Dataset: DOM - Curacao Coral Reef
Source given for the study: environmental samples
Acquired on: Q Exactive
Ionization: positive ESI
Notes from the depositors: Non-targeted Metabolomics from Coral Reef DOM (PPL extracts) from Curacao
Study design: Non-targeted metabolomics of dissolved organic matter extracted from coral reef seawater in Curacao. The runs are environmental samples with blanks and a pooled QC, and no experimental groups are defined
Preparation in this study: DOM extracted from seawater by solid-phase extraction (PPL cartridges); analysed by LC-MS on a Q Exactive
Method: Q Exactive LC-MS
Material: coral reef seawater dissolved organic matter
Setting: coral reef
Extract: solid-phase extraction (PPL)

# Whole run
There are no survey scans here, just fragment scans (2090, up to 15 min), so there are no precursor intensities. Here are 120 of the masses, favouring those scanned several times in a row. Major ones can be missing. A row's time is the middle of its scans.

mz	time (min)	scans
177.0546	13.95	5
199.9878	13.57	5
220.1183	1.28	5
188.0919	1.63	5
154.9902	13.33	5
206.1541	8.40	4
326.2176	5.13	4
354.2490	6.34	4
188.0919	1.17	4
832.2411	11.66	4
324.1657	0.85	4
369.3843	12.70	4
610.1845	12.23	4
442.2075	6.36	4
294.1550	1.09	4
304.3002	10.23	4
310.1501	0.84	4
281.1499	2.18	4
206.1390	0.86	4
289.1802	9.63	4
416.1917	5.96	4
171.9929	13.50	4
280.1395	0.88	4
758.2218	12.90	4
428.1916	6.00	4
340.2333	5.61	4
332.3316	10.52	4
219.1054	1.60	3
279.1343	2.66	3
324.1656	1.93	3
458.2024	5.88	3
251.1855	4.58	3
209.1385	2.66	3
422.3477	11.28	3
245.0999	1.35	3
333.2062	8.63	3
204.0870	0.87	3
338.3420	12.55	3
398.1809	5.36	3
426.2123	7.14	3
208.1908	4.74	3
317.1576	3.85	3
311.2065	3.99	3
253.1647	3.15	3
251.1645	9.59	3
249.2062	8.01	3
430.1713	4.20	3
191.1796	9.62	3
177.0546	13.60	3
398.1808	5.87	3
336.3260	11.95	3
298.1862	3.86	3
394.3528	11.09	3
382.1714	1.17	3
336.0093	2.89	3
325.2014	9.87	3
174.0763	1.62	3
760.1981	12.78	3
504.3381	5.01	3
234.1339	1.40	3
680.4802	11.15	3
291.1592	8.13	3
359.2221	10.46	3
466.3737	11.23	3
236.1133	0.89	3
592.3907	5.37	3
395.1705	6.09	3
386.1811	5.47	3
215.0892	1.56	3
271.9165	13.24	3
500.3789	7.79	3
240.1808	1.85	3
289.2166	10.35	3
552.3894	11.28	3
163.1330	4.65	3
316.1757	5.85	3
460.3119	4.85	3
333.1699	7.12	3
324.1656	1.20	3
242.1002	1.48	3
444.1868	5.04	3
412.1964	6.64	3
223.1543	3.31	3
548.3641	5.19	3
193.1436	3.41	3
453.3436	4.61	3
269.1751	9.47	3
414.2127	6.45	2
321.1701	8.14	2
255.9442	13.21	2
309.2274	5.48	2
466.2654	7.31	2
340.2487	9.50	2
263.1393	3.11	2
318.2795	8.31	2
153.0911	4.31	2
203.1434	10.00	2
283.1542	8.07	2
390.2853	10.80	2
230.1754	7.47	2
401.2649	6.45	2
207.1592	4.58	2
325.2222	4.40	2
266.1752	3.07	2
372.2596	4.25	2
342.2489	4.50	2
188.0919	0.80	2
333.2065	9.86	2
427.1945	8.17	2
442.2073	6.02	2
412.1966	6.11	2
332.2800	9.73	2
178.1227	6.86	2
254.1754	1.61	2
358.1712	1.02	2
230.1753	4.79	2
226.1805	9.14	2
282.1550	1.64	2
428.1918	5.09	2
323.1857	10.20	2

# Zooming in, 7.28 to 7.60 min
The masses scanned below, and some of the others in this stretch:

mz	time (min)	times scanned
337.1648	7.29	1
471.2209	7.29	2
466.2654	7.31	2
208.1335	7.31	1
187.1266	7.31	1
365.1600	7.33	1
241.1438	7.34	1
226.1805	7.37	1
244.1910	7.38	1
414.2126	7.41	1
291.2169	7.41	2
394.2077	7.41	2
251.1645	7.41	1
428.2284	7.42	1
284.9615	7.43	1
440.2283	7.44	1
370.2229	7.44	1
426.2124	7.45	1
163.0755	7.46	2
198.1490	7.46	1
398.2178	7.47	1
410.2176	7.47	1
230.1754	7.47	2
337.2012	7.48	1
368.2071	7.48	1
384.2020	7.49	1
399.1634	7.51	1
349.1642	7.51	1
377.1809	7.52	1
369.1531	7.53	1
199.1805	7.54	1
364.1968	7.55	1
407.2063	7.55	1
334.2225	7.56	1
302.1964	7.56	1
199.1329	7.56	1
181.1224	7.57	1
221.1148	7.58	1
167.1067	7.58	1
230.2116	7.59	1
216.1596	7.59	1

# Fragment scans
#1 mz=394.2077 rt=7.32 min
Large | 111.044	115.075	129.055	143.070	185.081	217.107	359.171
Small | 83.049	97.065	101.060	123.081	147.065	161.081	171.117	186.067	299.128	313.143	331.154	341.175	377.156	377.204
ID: Ion C17H32NO9+, likely [M+NH4]+ of C17H28O9; structure open. Estimated probability 1.00.
Fragment ions: 83.049 C5H7O+; 97.065 C6H9O+; 101.060 C5H9O2+; 111.044 C6H7O2+; 115.075 C6H11O2+; 123.081 C8H11O+; 129.055 C6H9O3+; 143.070 C7H11O3+; 161.081 C7H13O4+; 185.081 C9H13O4+; 217.107 C10H17O5+; 359.171 C17H27O8+

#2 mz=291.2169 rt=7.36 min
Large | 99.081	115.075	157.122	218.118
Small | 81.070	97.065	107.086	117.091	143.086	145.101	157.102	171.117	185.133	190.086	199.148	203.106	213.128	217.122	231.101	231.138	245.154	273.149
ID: Best ion formula, uncertain: C15H31O5+. This scan alone may not settle the call.

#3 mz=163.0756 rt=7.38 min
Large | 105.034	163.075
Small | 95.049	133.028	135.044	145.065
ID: The ion is C10H11O2+. This scan alone may not settle the call. Estimated probability 0.98.
Fragment ions: 95.049 C6H7O+; 105.034 C7H5O+; 133.028 C8H5O2+; 135.044 C8H7O2+; 163.075 precursor

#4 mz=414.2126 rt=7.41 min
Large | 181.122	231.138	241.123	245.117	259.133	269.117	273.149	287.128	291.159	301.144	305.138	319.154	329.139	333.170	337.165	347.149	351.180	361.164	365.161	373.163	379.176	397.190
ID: Ion C20H32NO8+, likely [M+NH4]+ of C20H28O8; structure open. Estimated probability 0.95.
Fragment ions: 181.122 C11H17O2+; 231.138 C15H19O2+; 269.117 C17H17O3+; 273.149 C17H21O3+; 287.128 C17H19O4+; 291.159 C17H23O4+; 301.144 C18H21O4+; 305.138 C17H21O5+; 319.154 C18H23O5+; 329.139 C19H21O5+; 333.170 C19H25O5+; 337.165 C18H25O6+; 347.149 C19H23O6+; 351.180 C19H27O6+; 361.164 C20H25O6+; 365.161 C19H25O7+; 379.176 C20H27O7+

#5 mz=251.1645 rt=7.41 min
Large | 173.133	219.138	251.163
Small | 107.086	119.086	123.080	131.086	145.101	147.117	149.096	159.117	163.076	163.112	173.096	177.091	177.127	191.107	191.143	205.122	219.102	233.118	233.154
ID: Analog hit: Methyl jasmonate | CCC=CCC1C(=O)CCC1CC(=O)OC | [M+H]+ | delta +26.0157 | +C2H2. Formula C15H22O3, [M+H]+. Suggests C2H2 more (two carbons and a double bond). Treat the relationship as a lead only.
Fragment ions: 107.086 C8H11+; 119.086 C9H11+; 123.080 C8H11O+; 131.086 C10H11+; 145.101 C11H13+; 147.117 C11H15+; 149.096 C10H13O+; 159.117 C12H15+; 163.076 C10H11O2+; 173.133 C13H17+; 177.091 C11H13O2+; 177.127 C12H17O+; 191.107 C12H15O2+; 191.143 C13H19O+; 219.138 C14H19O2+; 233.154 C15H21O2+; 251.163 precursor

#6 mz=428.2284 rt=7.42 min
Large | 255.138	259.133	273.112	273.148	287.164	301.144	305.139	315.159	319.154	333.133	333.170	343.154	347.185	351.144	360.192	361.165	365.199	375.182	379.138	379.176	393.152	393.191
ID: Ion C21H34NO8+, likely [M+NH4]+ of C21H30O8; structure open. Estimated probability 0.94.
Fragment ions: 287.164 C18H23O3+; 301.144 C18H21O4+; 315.159 C19H23O4+; 319.154 C18H23O5+; 333.133 C18H21O6+; 333.170 C19H25O5+; 343.154 C20H23O5+; 347.185 C20H27O5+; 351.144 C18H23O7+; 361.165 C20H25O6+; 379.176 C20H27O7+; 393.191 C21H29O7+

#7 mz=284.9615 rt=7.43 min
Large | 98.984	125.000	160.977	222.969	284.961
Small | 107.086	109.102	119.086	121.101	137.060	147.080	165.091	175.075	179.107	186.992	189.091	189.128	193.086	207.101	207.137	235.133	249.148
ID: [M+H]+ of C6H12Cl3O4P: Tris(2-chloroethyl) phosphate, O=P(OCCCl)(OCCCl)OCCCl. Estimated probability 0.95. Likely class: Organic phosphoric acids and derivatives.
Ranked candidates for C6H12Cl3O4P [M+H]+: 0.95 Tris(2-chloroethyl) phosphate, O=P(OCCCl)(OCCCl)OCCCl; 0.05 none of these

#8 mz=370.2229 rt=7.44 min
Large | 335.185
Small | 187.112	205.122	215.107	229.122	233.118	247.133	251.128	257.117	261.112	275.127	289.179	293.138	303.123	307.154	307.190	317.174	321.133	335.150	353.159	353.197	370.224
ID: Ion C19H32NO6+, likely [M+NH4]+ of C19H28O6; structure open. Estimated probability 0.98.
Fragment ions: 187.112 C13H15O+; 205.122 C13H17O2+; 251.128 C14H19O4+; 275.127 C16H19O4+; 289.179 C18H25O3+; 293.138 C16H21O5+; 307.154 C17H23O5+; 317.174 C19H25O4+; 335.185 C19H27O5+; 353.197 C19H29O6+; 370.224 precursor

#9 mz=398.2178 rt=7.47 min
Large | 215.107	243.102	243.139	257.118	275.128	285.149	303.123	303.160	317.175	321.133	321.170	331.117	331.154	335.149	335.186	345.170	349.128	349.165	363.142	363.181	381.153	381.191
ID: Ion C20H32NO7+, likely [M+NH4]+ of C20H28O7; structure open. Estimated probability 0.97.
Fragment ions: 215.107 C14H15O2+; 285.149 C18H21O3+; 303.123 C17H19O5+; 303.160 C18H23O4+; 317.175 C19H25O4+; 321.133 C17H21O6+; 321.170 C18H25O5+; 331.154 C19H23O5+; 335.149 C18H23O6+; 335.186 C19H27O5+; 345.170 C20H25O5+; 349.165 C19H25O6+; 363.181 C20H27O6+; 381.191 C20H29O7+

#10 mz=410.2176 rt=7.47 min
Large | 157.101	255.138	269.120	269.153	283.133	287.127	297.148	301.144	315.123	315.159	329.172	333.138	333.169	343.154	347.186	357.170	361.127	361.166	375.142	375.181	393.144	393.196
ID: Ion C21H32NO7+, likely [M+NH4]+ of C21H28O7; structure open. Estimated probability 0.98.
Fragment ions: 157.101 C12H13+; 269.153 C18H21O2+; 283.133 C18H19O3+; 297.148 C19H21O3+; 301.144 C18H21O4+; 315.123 C18H19O5+; 315.159 C19H23O4+; 333.169 C19H25O5+; 343.154 C20H23O5+; 347.186 C20H27O5+; 357.170 C21H25O5+; 375.181 C21H27O6+

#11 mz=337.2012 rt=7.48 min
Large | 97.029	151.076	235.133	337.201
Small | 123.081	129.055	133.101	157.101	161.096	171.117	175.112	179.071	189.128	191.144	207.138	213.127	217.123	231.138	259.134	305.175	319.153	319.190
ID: The ion is C19H29O5+. Estimated probability 1.00.
Fragment ions: 97.029 C5H5O2+; 123.081 C8H11O+; 129.055 C6H9O3+; 133.101 C10H13+; 151.076 C9H11O2+; 157.101 C12H13+; 161.096 C11H13O+; 171.117 C13H15+; 175.112 C12H15O+; 179.071 C10H11O3+; 189.128 C13H17O+; 191.144 C13H19O+; 207.138 C13H19O2+; 217.123 C14H17O2+; 231.138 C15H19O2+; 235.133 C14H19O3+; 259.134 C16H19O3+; 305.175 C18H25O4+; 319.190 C19H27O4+; 337.201 precursor

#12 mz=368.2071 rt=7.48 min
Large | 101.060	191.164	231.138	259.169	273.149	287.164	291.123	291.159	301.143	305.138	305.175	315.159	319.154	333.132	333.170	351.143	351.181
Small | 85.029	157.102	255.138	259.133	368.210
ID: Ion C19H30NO6+, likely [M+NH4]+ of C19H26O6; structure open. Estimated probability 0.97.
Fragment ions: 85.029 C4H5O2+; 101.060 C5H9O2+; 157.102 C12H13+; 191.164 C10H23O3+; 231.138 C15H19O2+; 255.138 C17H19O2+; 259.133 C16H19O3+; 259.169 C17H23O2+; 273.149 C17H21O3+; 287.164 C18H23O3+; 291.123 C16H19O5+; 291.159 C17H23O4+; 301.143 C18H21O4+; 305.138 C17H21O5+; 305.175 C18H25O4+; 315.159 C19H23O4+; 319.154 C18H23O5+; 333.170 C19H25O5+; 351.181 C19H27O6+; 368.210 precursor

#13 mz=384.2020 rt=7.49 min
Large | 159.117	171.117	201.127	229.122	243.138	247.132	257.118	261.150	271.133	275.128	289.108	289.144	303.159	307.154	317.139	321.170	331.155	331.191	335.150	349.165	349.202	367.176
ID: Ion C19H30NO7+, likely [M+NH4]+ of C19H26O7; structure open. Estimated probability 0.95.
Fragment ions: 159.117 C12H15+; 171.117 C13H15+; 201.127 C14H17O+; 243.138 C16H19O2+; 247.132 C15H19O3+; 257.118 C16H17O3+; 271.133 C17H19O3+; 275.128 C16H19O4+; 289.108 C16H17O5+; 289.144 C17H21O4+; 303.159 C18H23O4+; 307.154 C17H23O5+; 317.139 C18H21O5+; 321.170 C18H25O5+; 331.155 C19H23O5+; 335.150 C18H23O6+; 349.165 C19H25O6+; 367.176 C19H27O7+

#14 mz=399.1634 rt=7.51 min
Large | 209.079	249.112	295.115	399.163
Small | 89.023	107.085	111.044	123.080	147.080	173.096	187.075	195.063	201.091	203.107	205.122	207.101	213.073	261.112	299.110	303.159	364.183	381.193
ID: Ion C17H28NaO9+, likely [M+Na]+ of C17H28O9; structure open. This scan alone may not settle the call. Estimated probability 0.89.
Ranked candidates for C17H28O9 [M+Na]+: 0.12 COC(=O)CC(C)OC(=O)CC(C)OC(=O)CC(C)OC(=O)CC(C)O (in silico); 0.88 none of these
Fragment ions: 89.023 C3H5O3+; 107.085 C8H11+; 111.044 C6H7O2+; 123.080 C8H11O+; 147.080 C10H11O+; 173.096 C12H13O+; 187.075 C12H11O2+; 195.063 C8H12NaO4+; 201.091 C13H13O2+; 203.107 C13H15O2+; 205.122 C13H17O2+; 207.101 C12H15O3+; 209.079 C9H14NaO4+; 213.073 C8H14NaO5+; 249.112 C14H17O4+; 261.112 C15H17O4+; 295.115 C13H20NaO6+; 299.110 C12H20NaO7+; 399.163 precursor

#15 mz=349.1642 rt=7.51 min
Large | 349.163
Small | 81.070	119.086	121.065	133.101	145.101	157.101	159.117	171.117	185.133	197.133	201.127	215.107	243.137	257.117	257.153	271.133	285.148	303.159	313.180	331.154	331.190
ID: Elutes with scan 13, and together they fit one molecule, C19H26O7, as [M+NH4]+ there and [M+H-H2O]+ here. So this ion is probably C19H25O6+.
Fragment ions: 81.070 C6H9+; 119.086 C9H11+; 121.065 C8H9O+; 133.101 C10H13+; 145.101 C11H13+; 157.101 C12H13+; 159.117 C12H15+; 171.117 C13H15+; 185.133 C14H17+; 197.133 C15H17+; 201.127 C14H17O+; 215.107 C14H15O2+; 243.137 C16H19O2+; 257.117 C16H17O3+; 257.153 C17H21O2+; 271.133 C17H19O3+; 285.148 C18H21O3+; 303.159 C18H23O4+; 331.154 C19H23O5+; 349.163 precursor

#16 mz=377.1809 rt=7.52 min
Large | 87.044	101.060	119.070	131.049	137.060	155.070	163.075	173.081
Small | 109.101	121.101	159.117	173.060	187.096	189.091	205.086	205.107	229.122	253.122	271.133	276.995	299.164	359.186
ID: Comes out with scan 14, and together they fit one molecule, C17H28O9, as [M+Na]+ there and [M+H]+ here. That would make the ion C17H29O9+.
Fragment ions: 87.044 C4H7O2+; 101.060 C5H9O2+; 109.101 C8H13+; 119.070 C5H11O3+; 121.101 C9H13+; 131.049 C9H7O+; 137.060 C8H9O2+; 155.070 C8H11O3+; 159.117 C12H15+; 163.075 C10H11O2+; 173.060 C11H9O2+; 173.081 C8H13O4+; 187.096 C9H15O4+; 189.091 C12H13O2+; 205.086 C12H13O3+; 205.107 C9H17O5+; 229.122 C15H17O2+

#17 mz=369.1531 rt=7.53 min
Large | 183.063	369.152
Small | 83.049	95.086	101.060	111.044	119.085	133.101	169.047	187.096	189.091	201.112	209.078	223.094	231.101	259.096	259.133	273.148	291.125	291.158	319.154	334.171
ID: Ion C16H26NaO8+, likely [M+Na]+ of C16H26O8; structure open. Estimated probability 0.94. Likely class: Carboxylic acids and derivatives.
Fragment ions: 83.049 C5H7O+; 95.086 C7H11+; 101.060 C5H9O2+; 111.044 C6H7O2+; 119.085 C9H11+; 133.101 C10H13+; 169.047 C6H10NaO4+; 183.063 C7H12NaO4+; 187.096 C9H15O4+; 189.091 C12H13O2+; 201.112 C10H17O4+; 209.078 C9H14NaO4+; 223.094 C10H16NaO4+; 231.101 C14H15O3+; 259.096 C15H15O4+; 369.152 precursor

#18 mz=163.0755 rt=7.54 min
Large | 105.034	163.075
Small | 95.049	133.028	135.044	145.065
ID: The ion is C10H11O2+. This scan alone may not settle the call. Estimated probability 0.98.
Fragment ions: 95.049 C6H7O+; 105.034 C7H5O+; 133.028 C8H5O2+; 135.044 C8H7O2+; 163.075 precursor

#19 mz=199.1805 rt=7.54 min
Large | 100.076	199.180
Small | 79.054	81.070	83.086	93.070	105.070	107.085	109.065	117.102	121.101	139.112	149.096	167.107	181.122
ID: Ion C11H23N2O+, likely [M+H]+ of C11H22N2O; structure open. Estimated probability 0.95.
Fragment ions: 83.086 C6H11+; 100.076 C5H10NO+; 105.070 C8H9+; 107.085 C8H11+; 109.065 C7H9O+; 117.102 C5H13N2O+; 121.101 C9H13+; 199.180 precursor

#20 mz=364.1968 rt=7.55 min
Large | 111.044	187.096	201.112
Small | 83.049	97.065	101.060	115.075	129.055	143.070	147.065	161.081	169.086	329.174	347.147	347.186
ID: Appears at about the same time as scan 17, and the two masses fit one molecule, C16H26O8, as [M+Na]+ there and [M+NH4]+ here. That would make the ion C16H30NO8+.
Fragment ions: 83.049 C5H7O+; 101.060 C5H9O2+; 111.044 C6H7O2+; 115.075 C6H11O2+; 129.055 C6H9O3+; 143.070 C7H11O3+; 187.096 C9H15O4+; 201.112 C10H17O4+

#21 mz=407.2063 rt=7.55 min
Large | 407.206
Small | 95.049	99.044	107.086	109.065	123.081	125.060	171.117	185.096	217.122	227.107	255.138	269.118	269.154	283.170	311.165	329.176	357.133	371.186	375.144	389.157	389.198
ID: Ion C22H31O7+, likely [M+H]+ of C22H30O7; structure open. Estimated probability 0.83. Likely class: Prenol lipids.
Fragment ions: 95.049 C6H7O+; 99.044 C5H7O2+; 107.086 C8H11+; 109.065 C7H9O+; 123.081 C8H11O+; 125.060 C7H9O2+; 171.117 C13H15+; 185.096 C13H13O+; 217.122 C14H17O2+; 227.107 C15H15O2+; 255.138 C17H19O2+; 269.154 C18H21O2+; 283.170 C19H23O2+; 311.165 C20H23O3+; 329.176 C20H25O4+; 371.186 C22H27O5+; 407.206 precursor

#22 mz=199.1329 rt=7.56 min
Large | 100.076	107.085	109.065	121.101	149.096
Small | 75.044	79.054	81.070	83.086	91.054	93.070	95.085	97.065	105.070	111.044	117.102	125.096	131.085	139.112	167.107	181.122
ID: Ion C11H19O3+, likely [M+H]+ of C11H18O3; structure open. Estimated probability 0.86.
Fragment ions: 79.054 C6H7+; 81.070 C6H9+; 83.086 C6H11+; 93.070 C7H9+; 95.085 C7H11+; 105.070 C8H9+; 107.085 C8H11+; 109.065 C7H9O+; 111.044 C6H7O2+; 121.101 C9H13+; 125.096 C8H13O+; 131.085 C10H11+; 139.112 C9H15O+; 149.096 C10H13O+; 167.107 C10H15O2+; 181.122 C11H17O2+

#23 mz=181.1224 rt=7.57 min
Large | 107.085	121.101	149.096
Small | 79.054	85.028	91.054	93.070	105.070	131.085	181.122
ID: Comes out with scan 22, and together they fit one molecule, C11H18O3, as [M+H]+ there and [M+H-H2O]+ here. The ion is then C11H17O2+.
Fragment ions: 79.054 C6H7+; 85.028 C4H5O2+; 93.070 C7H9+; 105.070 C8H9+; 107.085 C8H11+; 121.101 C9H13+; 131.085 C10H11+; 149.096 C10H13O+; 181.122 precursor

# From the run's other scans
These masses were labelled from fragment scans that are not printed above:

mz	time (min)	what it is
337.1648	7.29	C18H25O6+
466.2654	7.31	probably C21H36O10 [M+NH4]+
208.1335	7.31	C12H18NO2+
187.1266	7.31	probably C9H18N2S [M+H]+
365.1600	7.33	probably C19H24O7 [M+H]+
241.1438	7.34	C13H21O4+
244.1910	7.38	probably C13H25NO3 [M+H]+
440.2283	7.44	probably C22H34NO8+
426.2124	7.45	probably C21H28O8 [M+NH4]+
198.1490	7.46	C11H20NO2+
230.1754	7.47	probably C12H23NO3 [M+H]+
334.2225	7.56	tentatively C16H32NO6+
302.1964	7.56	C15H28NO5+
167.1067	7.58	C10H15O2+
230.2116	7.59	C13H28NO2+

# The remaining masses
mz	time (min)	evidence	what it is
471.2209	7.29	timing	probably [M+Na]+ of the molecule that gives 466.2654 (C21H36O10)
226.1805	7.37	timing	probably [M+H-H2O]+ of the molecule that gives 244.1910 (C13H25NO3)
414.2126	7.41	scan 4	probably C20H28O8 [M+NH4]+
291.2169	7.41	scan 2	tentatively C15H31O5+
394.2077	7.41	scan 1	probably C17H28O9 [M+NH4]+
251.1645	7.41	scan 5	probably C15H22O3 [M+H]+
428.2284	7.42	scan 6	probably C21H30O8 [M+NH4]+
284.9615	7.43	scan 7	Tris(2-chloroethyl) phosphate, C6H12Cl3O4P [M+H]+, usually a lab contaminant
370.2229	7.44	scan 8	probably C19H28O6 [M+NH4]+
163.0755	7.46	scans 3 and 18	probably C10H11O2+
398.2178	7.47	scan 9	probably C20H28O7 [M+NH4]+
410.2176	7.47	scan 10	probably C21H28O7 [M+NH4]+
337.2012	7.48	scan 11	C19H29O5+
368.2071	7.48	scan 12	probably C19H26O6 [M+NH4]+
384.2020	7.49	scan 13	probably C19H26O7 [M+NH4]+
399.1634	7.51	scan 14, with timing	probably [M+Na]+ of the molecule that gives 377.1809 (C17H28O9)
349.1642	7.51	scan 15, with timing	probably [M+H-H2O]+ of the molecule that gives 384.2020 (C19H26O7)
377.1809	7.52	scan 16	probably C17H28O9 [M+H]+
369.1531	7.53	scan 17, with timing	probably [M+Na]+ of the molecule that gives 364.1968 (C16H26O8)
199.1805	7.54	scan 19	probably C11H22N2O [M+H]+
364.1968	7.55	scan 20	probably C16H26O8 [M+NH4]+
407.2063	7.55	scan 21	probably C22H30O7 [M+H]+
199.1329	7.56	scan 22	probably C11H18O3 [M+H]+
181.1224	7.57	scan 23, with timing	probably [M+H-H2O]+ of the molecule that gives 199.1329 (C11H18O3)
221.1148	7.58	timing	probably [M+Na]+ of the molecule that gives 199.1329 (C11H18O3)
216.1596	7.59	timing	probably [M+NH4]+ of the molecule that gives 199.1329 (C11H18O3)

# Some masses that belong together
- At 7.31 min, 2 masses probably come from one molecule, C21H36O10: 466.2654 [M+NH4]+ and 471.2209 [M+Na]+.
- At 7.38 min, 2 masses probably come from one molecule, C13H25NO3: 244.1910 [M+H]+ and 226.1805 [M+H-H2O]+.
- At 7.49 min, 2 masses probably come from one molecule, C19H26O7: 384.2020 [M+NH4]+ and 349.1642 [M+H-H2O]+.
- At 7.52 min, 2 masses probably come from one molecule, C17H28O9: 377.1809 [M+H]+ and 399.1634 [M+Na]+.
- At 7.55 min, 2 masses probably come from one molecule, C16H26O8: 364.1968 [M+NH4]+ and 369.1531 [M+Na]+.
- At 7.56 min, 4 masses probably come from one molecule, C11H18O3: 199.1329 [M+H]+, 221.1148 [M+Na]+, 216.1596 [M+NH4]+ and 181.1224 [M+H-H2O]+.